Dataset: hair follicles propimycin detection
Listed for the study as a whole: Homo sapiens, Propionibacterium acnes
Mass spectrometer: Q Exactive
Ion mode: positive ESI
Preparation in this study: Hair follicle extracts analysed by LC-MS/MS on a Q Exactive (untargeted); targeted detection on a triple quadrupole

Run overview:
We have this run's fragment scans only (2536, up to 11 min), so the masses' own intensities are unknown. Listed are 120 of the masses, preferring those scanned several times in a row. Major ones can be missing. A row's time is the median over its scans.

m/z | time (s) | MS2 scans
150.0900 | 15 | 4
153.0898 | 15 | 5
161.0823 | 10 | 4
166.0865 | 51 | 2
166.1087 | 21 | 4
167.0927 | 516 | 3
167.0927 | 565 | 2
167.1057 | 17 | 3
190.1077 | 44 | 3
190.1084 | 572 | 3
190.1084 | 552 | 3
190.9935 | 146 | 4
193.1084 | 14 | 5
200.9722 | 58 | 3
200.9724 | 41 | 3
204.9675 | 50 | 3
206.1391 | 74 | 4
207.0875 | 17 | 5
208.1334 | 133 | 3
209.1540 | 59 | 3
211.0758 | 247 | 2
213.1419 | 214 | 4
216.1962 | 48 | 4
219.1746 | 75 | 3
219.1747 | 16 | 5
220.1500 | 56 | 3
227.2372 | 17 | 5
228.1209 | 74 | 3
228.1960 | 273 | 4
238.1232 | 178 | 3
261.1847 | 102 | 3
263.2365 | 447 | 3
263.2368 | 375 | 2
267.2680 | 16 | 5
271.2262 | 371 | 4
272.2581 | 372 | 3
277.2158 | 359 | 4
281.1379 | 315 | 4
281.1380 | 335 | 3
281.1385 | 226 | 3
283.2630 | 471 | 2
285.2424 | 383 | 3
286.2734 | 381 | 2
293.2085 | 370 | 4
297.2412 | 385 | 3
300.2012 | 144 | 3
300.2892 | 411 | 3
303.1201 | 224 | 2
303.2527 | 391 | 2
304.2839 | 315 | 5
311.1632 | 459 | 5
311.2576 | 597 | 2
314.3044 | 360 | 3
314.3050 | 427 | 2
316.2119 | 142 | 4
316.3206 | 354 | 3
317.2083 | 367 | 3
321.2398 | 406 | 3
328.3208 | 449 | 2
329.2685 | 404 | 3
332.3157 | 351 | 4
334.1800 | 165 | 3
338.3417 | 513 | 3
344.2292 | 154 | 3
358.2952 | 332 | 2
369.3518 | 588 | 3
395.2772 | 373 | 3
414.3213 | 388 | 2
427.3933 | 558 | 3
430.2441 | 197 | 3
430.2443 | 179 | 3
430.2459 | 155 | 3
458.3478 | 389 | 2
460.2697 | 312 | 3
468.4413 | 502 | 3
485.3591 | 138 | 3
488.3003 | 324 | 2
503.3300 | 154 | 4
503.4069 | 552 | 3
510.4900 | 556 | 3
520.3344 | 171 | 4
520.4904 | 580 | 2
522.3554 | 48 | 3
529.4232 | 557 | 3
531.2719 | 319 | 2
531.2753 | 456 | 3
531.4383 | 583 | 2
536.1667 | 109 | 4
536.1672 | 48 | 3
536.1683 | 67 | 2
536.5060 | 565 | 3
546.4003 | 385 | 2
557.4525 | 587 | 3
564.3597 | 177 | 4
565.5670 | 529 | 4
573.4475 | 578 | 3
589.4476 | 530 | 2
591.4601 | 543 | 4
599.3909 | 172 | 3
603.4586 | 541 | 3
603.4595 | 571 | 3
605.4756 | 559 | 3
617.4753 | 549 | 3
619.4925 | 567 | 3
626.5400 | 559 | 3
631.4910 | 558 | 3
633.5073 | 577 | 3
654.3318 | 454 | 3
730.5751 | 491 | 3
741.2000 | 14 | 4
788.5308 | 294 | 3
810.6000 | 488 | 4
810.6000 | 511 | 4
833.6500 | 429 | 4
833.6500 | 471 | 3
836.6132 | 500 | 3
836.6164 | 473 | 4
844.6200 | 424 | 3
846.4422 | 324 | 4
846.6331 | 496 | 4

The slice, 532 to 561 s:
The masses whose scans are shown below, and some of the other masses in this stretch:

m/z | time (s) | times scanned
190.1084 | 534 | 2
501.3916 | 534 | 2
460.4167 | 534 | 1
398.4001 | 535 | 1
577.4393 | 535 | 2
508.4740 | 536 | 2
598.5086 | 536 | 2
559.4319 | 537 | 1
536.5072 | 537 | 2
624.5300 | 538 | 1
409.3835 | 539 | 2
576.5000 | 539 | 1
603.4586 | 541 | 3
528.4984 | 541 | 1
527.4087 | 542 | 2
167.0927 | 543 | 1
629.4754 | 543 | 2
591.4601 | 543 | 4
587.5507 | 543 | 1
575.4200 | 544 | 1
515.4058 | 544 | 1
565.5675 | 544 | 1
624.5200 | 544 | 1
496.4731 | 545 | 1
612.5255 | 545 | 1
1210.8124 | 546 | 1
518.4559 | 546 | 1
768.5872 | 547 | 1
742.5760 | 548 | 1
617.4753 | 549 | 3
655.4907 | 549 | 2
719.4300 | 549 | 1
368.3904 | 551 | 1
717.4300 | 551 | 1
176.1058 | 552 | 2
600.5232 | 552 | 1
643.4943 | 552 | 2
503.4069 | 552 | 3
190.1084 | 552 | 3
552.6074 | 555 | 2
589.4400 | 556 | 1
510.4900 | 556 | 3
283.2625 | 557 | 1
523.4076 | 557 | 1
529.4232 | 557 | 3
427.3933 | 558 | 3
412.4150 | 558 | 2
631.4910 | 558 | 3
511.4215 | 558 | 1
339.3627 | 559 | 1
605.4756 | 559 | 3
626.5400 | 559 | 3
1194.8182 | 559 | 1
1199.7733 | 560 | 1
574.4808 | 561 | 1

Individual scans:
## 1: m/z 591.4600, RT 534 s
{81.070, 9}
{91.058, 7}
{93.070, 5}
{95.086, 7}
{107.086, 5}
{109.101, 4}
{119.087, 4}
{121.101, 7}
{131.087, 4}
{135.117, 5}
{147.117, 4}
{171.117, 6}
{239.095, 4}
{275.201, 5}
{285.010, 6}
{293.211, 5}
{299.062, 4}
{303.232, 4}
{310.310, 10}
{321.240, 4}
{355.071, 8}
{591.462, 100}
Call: Ion formula probably C34H64NaO6+. This scan alone may not settle the call. Confidence 0.73.
Peak assignments: 81.070 C6H9+ | 93.070 C7H9+ | 95.086 C7H11+ | 107.086 C8H11+ | 109.101 C8H13+ | 135.117 C10H15+ | 147.117 C11H15+ | 171.117 C13H15+ | 275.201 C18H27O2+ | 303.232 C20H31O2+ | 321.240 C18H34NaO3+ | 591.462 C34H64NaO6+ (precursor)

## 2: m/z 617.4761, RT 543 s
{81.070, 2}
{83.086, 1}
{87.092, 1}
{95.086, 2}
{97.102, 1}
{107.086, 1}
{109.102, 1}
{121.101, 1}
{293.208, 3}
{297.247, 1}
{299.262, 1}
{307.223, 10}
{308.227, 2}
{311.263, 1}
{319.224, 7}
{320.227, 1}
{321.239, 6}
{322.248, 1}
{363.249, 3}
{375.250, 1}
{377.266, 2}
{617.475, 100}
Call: Ion formula probably C36H66NaO6+.
Peak assignments: 81.070 C6H9+ | 83.086 C6H11+ | 95.086 C7H11+ | 97.102 C7H13+ | 107.086 C8H11+ | 109.102 C8H13+ | 293.208 C16H30NaO3+ | 307.223 C17H32NaO3+ | 319.224 C18H32NaO3+ | 321.239 C18H34NaO3+ | 363.249 C20H36NaO4+ | 375.250 C21H36NaO4+ | 377.266 C21H38NaO4+ | 617.475 C36H66NaO6+ (precursor)

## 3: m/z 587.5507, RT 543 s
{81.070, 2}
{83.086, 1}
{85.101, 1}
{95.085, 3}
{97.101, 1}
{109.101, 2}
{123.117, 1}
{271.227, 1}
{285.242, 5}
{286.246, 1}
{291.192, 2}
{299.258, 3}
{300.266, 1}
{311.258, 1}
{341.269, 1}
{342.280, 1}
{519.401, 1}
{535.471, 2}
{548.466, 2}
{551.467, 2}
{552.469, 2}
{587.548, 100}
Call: [M+Na]+ of C36H72N2O2; a weak lead is N-[2-(hexadecanoylamino)ethyl]octadecanamide, CCCCCCCCCCCCCCCCCC(=O)NCCNC(=O)CCCCCCCCCCCCCCC or something close to it. This ion alone may not settle the call. Confidence 0.69.
Peak assignments: 81.070 C6H9+ | 83.086 C6H11+ | 85.101 C6H13+ | 95.085 C7H11+ | 97.101 C7H13+ | 109.101 C8H13+ | 300.266 C19H35NNa+ | 587.548 C36H72N2NaO2+ (precursor)

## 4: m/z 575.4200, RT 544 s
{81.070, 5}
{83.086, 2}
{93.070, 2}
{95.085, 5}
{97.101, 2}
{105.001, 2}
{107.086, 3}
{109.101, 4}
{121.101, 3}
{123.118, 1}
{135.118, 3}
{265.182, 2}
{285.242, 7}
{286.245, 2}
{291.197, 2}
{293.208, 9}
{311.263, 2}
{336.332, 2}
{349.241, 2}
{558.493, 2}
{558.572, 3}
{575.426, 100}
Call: By mass alone: 109.101 C8H13+, 107.086 C8H11+, 97.101 C7H13+, 95.085 C7H11+, 93.070 C7H9+, 83.086 C6H11+, 81.070 C6H9+.

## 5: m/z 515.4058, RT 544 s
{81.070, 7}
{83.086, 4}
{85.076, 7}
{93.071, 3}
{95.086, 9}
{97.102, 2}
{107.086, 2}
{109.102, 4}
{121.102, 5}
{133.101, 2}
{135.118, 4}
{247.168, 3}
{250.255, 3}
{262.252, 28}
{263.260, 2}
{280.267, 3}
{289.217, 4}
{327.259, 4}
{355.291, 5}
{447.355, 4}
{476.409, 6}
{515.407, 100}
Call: By mass alone: 133.101 C10H13+, 107.086 C8H11+, 97.102 C7H13+, 95.086 C7H11+, 93.071 C7H9+, 85.076 C4H9N2+, 83.086 C6H11+, 81.070 C6H9+.

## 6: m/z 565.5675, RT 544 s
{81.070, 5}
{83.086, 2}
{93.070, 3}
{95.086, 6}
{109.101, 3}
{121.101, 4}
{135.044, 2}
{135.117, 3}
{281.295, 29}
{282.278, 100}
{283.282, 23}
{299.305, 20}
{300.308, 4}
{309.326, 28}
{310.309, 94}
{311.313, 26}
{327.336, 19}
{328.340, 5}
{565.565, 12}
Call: Appears at about the same time as scan 3, and together they fit one molecule, C36H72N2O2, as [M+Na]+ there and [M+H]+ here. Likely N-[2-(hexadecanoylamino)ethyl]octadecanamide, CCCCCCCCCCCCCCCCCC(=O)NCCNC(=O)CCCCCCCCCCCCCCC or a close isomer (C36H72N2O2, [M+H]+). Confidence 0.73. Likely class: Fatty Acyls.
Peak assignments: 81.070 C6H9+ | 95.086 C7H11+ | 281.295 C18H37N2+ | 282.278 C18H36NO+ | 299.305 C18H39N2O+ | 309.326 C20H41N2+ | 310.309 C20H40NO+ | 327.336 C20H43N2O+ | 565.565 C36H73N2O2+ (precursor)

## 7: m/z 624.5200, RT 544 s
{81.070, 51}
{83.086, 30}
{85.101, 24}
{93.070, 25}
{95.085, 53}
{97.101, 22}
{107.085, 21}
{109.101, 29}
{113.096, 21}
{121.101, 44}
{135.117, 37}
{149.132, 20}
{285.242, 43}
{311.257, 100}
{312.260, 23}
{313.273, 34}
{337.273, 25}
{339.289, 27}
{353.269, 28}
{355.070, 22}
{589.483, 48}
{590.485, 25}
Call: Ion formula probably C37H70NO6+.
Peak assignments: 81.070 C6H9+ | 83.086 C6H11+ | 85.101 C6H13+ | 93.070 C7H9+ | 95.085 C7H11+ | 97.101 C7H13+ | 107.085 C8H11+ | 109.101 C8H13+ | 113.096 C7H13O+ | 135.117 C10H15+ | 149.132 C11H17+ | 285.242 C17H33O3+ | 311.257 C19H35O3+ | 313.273 C19H37O3+ | 337.273 C21H37O3+ | 339.289 C21H39O3+ | 353.269 C21H37O4+ | 589.483 C37H65O5+ loss of H2O + NH3

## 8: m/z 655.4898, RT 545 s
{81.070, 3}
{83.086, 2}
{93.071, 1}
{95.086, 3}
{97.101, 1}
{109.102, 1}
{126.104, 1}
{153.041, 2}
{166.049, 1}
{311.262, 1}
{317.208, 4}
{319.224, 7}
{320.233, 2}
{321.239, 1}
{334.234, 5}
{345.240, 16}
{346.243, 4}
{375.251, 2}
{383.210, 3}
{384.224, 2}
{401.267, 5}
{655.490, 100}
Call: Ion formula probably C39H68NaO6+. The call may need more than this one scan. Confidence 0.61.
Peak assignments: 81.070 C6H9+ | 83.086 C6H11+ | 93.071 C7H9+ | 95.086 C7H11+ | 97.101 C7H13+ | 317.208 C18H30NaO3+ | 319.224 C18H32NaO3+ | 321.239 C18H34NaO3+ | 345.240 C20H34NaO3+ | 655.490 C39H68NaO6+ (precursor)

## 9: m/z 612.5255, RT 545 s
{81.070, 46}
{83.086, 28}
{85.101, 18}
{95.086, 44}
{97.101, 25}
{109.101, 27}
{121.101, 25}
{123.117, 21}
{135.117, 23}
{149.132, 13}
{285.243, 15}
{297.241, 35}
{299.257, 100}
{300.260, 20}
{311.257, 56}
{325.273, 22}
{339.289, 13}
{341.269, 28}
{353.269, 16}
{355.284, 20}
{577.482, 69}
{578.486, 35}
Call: Ion formula probably C36H70NO6+.
Peak assignments: 81.070 C6H9+ | 83.086 C6H11+ | 85.101 C6H13+ | 95.086 C7H11+ | 97.101 C7H13+ | 109.101 C8H13+ | 135.117 C10H15+ | 149.132 C11H17+ | 285.243 C17H33O3+ | 297.241 C18H33O3+ | 299.257 C18H35O3+ | 311.257 C19H35O3+ | 325.273 C20H37O3+ | 339.289 C21H39O3+ | 341.269 C20H37O4+ | 353.269 C21H37O4+ | 355.284 C21H39O4+ | 577.482 C36H65O5+ loss of H2O + NH3

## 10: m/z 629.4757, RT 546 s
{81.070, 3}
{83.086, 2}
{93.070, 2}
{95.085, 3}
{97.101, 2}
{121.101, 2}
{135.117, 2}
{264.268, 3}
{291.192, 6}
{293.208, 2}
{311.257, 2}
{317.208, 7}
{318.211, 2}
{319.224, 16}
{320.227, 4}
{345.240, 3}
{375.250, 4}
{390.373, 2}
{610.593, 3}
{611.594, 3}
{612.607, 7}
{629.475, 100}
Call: Ion formula probably C37H66NaO6+.
Peak assignments: 81.070 C6H9+ | 83.086 C6H11+ | 93.070 C7H9+ | 95.085 C7H11+ | 97.101 C7H13+ | 135.117 C10H15+ | 291.192 C16H28NaO3+ | 293.208 C16H30NaO3+ | 317.208 C18H30NaO3+ | 319.224 C18H32NaO3+ | 345.240 C20H34NaO3+ | 375.250 C21H36NaO4+ | 629.475 C37H66NaO6+ (precursor)

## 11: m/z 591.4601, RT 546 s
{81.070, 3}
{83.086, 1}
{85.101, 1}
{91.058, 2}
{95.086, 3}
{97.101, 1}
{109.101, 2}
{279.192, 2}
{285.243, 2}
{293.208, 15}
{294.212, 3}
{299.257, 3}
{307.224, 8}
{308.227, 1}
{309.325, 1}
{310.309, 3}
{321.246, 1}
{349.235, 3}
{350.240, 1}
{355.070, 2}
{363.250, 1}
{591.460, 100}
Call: Ion formula probably C34H64NaO6+. Confidence 0.78. Likely class: Glycerolipids.
Peak assignments: 81.070 C6H9+ | 83.086 C6H11+ | 85.101 C6H13+ | 95.086 C7H11+ | 97.101 C7H13+ | 109.101 C8H13+ | 279.192 C15H28NaO3+ | 285.243 C17H33O3+ | 293.208 C16H30NaO3+ | 299.257 C18H35O3+ | 307.224 C17H32NaO3+ | 349.235 C19H34NaO4+ | 363.250 C20H36NaO4+ | 591.460 C34H64NaO6+ (precursor)

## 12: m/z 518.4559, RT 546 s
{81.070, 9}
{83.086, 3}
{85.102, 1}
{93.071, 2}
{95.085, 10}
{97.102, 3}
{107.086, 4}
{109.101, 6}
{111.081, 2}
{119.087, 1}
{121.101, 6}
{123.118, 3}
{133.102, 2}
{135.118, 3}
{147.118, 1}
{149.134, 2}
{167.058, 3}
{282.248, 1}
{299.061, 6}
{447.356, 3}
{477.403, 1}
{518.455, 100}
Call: Ion formula probably C31H61NNaO3+. This ion alone may not settle the call. Confidence 0.54.
Peak assignments: 81.070 C6H9+ | 83.086 C6H11+ | 85.102 C6H13+ | 93.071 C7H9+ | 95.085 C7H11+ | 97.102 C7H13+ | 107.086 C8H11+ | 109.101 C8H13+ | 111.081 C7H11O+ | 119.087 C9H11+ | 133.102 C10H13+ | 147.118 C11H15+ | 518.455 C31H61NNaO3+ (precursor)

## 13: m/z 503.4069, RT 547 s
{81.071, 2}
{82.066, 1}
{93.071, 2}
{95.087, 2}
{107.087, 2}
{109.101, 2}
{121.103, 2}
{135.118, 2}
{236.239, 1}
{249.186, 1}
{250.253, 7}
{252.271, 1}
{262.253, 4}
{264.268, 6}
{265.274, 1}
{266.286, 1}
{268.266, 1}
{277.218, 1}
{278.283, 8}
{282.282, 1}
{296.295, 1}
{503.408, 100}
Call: Ion formula probably C30H56NaO4+. This ion alone may not settle the call.

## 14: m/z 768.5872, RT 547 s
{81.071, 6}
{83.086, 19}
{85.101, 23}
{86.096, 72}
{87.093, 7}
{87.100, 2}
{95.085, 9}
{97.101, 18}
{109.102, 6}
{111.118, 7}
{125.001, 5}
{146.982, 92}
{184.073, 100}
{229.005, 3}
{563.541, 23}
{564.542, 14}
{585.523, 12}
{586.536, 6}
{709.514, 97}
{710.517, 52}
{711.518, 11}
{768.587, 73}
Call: Ion formula probably C42H84NNaO7P+. Confidence 0.85. Likely class: Glycerophospholipids.
Peak assignments: 81.071 C6H9+ | 83.086 C6H11+ | 85.101 C6H13+ | 86.096 C5H12N+ | 95.085 C7H11+ | 97.101 C7H13+ | 111.118 C8H15+ | 146.982 C2H5NaO4P+ | 709.514 C39H75NaO7P+ loss of C3H9N | 768.587 C42H84NNaO7P+ (precursor)

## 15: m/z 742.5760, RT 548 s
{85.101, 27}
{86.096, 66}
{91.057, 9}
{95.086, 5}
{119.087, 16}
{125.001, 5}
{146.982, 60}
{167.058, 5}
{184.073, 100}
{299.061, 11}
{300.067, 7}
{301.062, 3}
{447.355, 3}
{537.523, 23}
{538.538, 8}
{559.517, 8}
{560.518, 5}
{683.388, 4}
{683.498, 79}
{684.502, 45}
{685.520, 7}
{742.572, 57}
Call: Probably PC O-34:3, C42H80NO7P, as [M+H]+. Confidence 0.70.
Peak assignments: 85.101 C6H13+ | 86.096 C5H12N+ | 95.086 C7H11+ | 184.073 C5H15NO4P+ | 537.523 C35H69O3+ | 538.538 C38H68N+ | 683.498 C39H72O7P+ loss of C3H9N | 742.572 C42H81NO7P+ (precursor)

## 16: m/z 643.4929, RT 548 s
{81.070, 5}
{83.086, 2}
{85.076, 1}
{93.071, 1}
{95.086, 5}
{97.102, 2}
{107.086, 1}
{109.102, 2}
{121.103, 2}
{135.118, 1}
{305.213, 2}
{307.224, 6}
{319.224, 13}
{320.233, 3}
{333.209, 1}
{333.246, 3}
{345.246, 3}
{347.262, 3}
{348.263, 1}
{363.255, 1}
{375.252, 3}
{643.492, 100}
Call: Ion formula probably C38H68NaO6+.
Peak assignments: 81.070 C6H9+ | 83.086 C6H11+ | 93.071 C7H9+ | 95.086 C7H11+ | 97.102 C7H13+ | 107.086 C8H11+ | 135.118 C10H15+ | 305.213 C19H29O3+ | 307.224 C17H32NaO3+ | 319.224 C18H32NaO3+ | 363.255 C22H35O4+ | 643.492 C38H68NaO6+ (precursor)

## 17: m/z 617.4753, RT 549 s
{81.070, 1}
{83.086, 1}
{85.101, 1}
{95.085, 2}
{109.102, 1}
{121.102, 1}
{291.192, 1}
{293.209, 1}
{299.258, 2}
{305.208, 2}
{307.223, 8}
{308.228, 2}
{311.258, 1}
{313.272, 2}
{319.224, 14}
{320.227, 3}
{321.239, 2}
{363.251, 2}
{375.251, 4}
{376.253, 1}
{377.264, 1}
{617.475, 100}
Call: Ion formula probably C36H66NaO6+.
Peak assignments: 81.070 C6H9+ | 83.086 C6H11+ | 85.101 C6H13+ | 95.085 C7H11+ | 109.102 C8H13+ | 291.192 C16H28NaO3+ | 293.209 C16H30NaO3+ | 299.258 C18H35O3+ | 305.208 C17H30NaO3+ | 307.223 C17H32NaO3+ | 313.272 C19H37O3+ | 319.224 C18H32NaO3+ | 321.239 C18H34NaO3+ | 375.251 C21H36NaO4+ | 377.264 C21H38NaO4+ | 617.475 C36H66NaO6+ (precursor)

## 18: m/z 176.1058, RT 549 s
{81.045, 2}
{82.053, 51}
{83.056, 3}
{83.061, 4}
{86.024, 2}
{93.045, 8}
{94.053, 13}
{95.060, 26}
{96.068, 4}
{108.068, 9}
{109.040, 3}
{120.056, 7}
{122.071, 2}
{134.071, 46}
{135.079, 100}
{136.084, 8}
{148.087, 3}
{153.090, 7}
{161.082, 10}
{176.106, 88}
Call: Unassigned.

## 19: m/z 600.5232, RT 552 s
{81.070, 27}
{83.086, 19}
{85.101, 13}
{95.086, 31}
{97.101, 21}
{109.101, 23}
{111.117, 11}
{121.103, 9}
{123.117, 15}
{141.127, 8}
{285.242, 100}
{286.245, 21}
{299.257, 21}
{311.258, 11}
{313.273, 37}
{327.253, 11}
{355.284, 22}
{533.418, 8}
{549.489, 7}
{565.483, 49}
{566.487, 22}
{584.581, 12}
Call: Ion formula probably C35H70NO6+.
Peak assignments: 81.070 C6H9+ | 83.086 C6H11+ | 85.101 C6H13+ | 95.086 C7H11+ | 97.101 C7H13+ | 109.101 C8H13+ | 111.117 C8H15+ | 141.127 C9H17O+ | 285.242 C17H33O3+ | 299.257 C18H35O3+ | 311.258 C19H35O3+ | 313.273 C19H37O3+ | 327.253 C19H35O4+ | 355.284 C21H39O4+ | 565.483 C35H65O5+ loss of H2O + NH3

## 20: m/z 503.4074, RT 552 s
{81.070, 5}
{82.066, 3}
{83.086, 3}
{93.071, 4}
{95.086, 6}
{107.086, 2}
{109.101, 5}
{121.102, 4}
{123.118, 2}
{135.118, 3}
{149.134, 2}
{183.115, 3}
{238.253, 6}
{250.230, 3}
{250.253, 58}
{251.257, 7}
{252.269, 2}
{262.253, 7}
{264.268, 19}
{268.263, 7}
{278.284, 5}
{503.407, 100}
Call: By mass alone: 109.101 C8H13+, 95.086 C7H11+, 93.071 C7H9+, 83.086 C6H11+, 82.066 C5H8N+, 81.070 C6H9+.

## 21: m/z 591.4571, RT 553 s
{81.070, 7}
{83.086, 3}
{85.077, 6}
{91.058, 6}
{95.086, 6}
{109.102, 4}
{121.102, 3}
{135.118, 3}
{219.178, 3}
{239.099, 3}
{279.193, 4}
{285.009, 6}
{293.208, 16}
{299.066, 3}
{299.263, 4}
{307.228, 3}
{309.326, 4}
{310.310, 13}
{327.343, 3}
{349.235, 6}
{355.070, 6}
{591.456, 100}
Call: Ion formula probably C34H64NaO6+. This scan alone may not settle the call.

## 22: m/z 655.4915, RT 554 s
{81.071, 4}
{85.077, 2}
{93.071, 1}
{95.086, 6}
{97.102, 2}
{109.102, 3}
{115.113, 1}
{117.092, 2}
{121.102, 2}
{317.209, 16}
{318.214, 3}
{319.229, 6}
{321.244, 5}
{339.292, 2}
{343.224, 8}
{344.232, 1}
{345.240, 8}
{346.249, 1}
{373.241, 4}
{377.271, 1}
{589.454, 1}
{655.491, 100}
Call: Ion formula probably C39H68NaO6+. The call may need more than this one scan. Confidence 0.57.
Peak assignments: 81.071 C6H9+ | 93.071 C7H9+ | 95.086 C7H11+ | 97.102 C7H13+ | 109.102 C8H13+ | 117.092 C6H13O2+ | 317.209 C18H30NaO3+ | 319.229 C20H31O3+ | 321.244 C20H33O3+ | 343.224 C20H32NaO3+ | 377.271 C23H37O4+ | 655.491 C39H68NaO6+ (precursor)

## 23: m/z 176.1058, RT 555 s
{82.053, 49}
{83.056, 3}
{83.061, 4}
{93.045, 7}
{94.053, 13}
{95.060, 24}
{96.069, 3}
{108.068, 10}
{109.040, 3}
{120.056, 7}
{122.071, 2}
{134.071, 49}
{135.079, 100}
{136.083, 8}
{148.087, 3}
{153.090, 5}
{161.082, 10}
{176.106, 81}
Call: Unknown.

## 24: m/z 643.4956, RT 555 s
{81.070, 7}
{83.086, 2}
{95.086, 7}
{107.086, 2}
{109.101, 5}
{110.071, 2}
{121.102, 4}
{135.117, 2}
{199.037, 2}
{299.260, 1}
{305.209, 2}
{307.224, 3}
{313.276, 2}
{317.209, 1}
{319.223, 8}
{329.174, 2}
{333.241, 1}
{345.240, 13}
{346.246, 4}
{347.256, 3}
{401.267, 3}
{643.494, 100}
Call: Ion formula probably C38H68NaO6+.
Peak assignments: 81.070 C6H9+ | 83.086 C6H11+ | 95.086 C7H11+ | 107.086 C8H11+ | 109.101 C8H13+ | 135.117 C10H15+ | 299.260 C18H35O3+ | 307.224 C17H32NaO3+ | 313.276 C19H37O3+ | 317.209 C18H30NaO3+ | 319.223 C18H32NaO3+ | 401.267 C23H38NaO4+ | 643.494 C38H68NaO6+ (precursor)

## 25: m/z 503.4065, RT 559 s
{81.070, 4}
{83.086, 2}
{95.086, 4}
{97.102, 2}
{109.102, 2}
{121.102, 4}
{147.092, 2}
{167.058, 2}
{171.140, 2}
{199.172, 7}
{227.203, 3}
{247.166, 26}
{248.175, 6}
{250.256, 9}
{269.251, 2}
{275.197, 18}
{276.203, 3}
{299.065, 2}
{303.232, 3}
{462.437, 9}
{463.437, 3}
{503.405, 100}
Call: By mass alone: 109.102 C8H13+, 97.102 C7H13+, 95.086 C7H11+, 83.086 C6H11+, 81.070 C6H9+.

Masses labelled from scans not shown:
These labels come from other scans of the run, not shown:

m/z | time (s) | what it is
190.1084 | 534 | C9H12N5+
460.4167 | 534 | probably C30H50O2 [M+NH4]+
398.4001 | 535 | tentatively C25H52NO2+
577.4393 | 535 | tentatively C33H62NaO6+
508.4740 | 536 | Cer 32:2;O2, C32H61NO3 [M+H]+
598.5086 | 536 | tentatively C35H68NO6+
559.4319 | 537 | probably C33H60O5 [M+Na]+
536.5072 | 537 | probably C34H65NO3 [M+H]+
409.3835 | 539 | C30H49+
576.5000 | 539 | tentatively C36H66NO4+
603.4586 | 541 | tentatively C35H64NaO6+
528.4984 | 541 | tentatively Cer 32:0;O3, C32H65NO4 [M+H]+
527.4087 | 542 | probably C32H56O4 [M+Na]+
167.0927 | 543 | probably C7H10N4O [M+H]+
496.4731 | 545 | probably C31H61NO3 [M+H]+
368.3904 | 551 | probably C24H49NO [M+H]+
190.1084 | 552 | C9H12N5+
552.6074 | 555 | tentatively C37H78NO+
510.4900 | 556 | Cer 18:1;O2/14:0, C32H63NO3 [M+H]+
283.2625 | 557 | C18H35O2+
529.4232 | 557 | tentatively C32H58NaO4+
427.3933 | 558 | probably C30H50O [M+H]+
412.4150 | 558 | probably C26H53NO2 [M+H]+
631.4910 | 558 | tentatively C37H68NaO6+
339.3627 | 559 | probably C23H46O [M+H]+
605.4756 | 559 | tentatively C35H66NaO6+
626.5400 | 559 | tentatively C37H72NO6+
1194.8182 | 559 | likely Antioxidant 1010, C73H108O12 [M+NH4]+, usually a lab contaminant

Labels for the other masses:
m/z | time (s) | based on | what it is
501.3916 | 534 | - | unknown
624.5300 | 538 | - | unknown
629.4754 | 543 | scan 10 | tentatively C37H66NaO6+
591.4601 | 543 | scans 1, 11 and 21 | tentatively C34H64NaO6+
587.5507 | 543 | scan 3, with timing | probably [M+Na]+ of the molecule that gives 565.5675 (likely N-[2-(hexadecanoylamino)ethyl]octadecanamide or an isomer), usually a lab contaminant
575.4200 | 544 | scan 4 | unknown
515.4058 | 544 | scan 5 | unknown
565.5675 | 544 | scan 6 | likely N-[2-(hexadecanoylamino)ethyl]octadecanamide or an isomer, C36H72N2O2 [M+H]+, usually a lab contaminant
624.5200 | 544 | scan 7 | tentatively C37H70NO6+
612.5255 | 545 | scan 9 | tentatively C36H70NO6+
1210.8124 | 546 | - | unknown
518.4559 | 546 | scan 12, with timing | probably [M+Na]+ of the molecule that gives 496.4731 (C31H61NO3)
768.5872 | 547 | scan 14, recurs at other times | tentatively C42H84NNaO7P+ (perhaps background, or a peak's tail)
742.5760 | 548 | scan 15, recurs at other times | likely PC O-34:3, C42H80NO7P [M+H]+ (perhaps background, or a peak's tail)
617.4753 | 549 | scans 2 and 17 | tentatively C36H66NaO6+
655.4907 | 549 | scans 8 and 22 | tentatively C39H68NaO6+
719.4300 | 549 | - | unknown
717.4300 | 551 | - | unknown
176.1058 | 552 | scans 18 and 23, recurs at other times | unknown (perhaps background, or a peak's tail)
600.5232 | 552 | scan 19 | tentatively C35H70NO6+
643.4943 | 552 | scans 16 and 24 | tentatively C38H68NaO6+
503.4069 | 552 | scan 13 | tentatively C30H56NaO4+
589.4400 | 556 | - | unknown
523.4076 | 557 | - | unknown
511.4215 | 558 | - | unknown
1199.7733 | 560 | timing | probably [M+Na]+ of the molecule that gives 1194.8182 (likely Antioxidant 1010), usually a lab contaminant
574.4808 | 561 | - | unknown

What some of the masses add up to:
- At 544 s, 2 masses probably come from one molecule, likely N-[2-(hexadecanoylamino)ethyl]octadecanamide or an isomer (C36H72N2O2), usually a lab contaminant: 565.5675 [M+H]+ and 587.5507 [M+Na]+.
- At 545 s, 2 masses probably come from one molecule, C31H61NO3: 496.4731 [M+H]+ and 518.4559 [M+Na]+.
- At 559 s, 2 masses probably come from one molecule, likely Antioxidant 1010 (C73H108O12), usually a lab contaminant: 1194.8182 [M+NH4]+ and 1199.7733 [M+Na]+.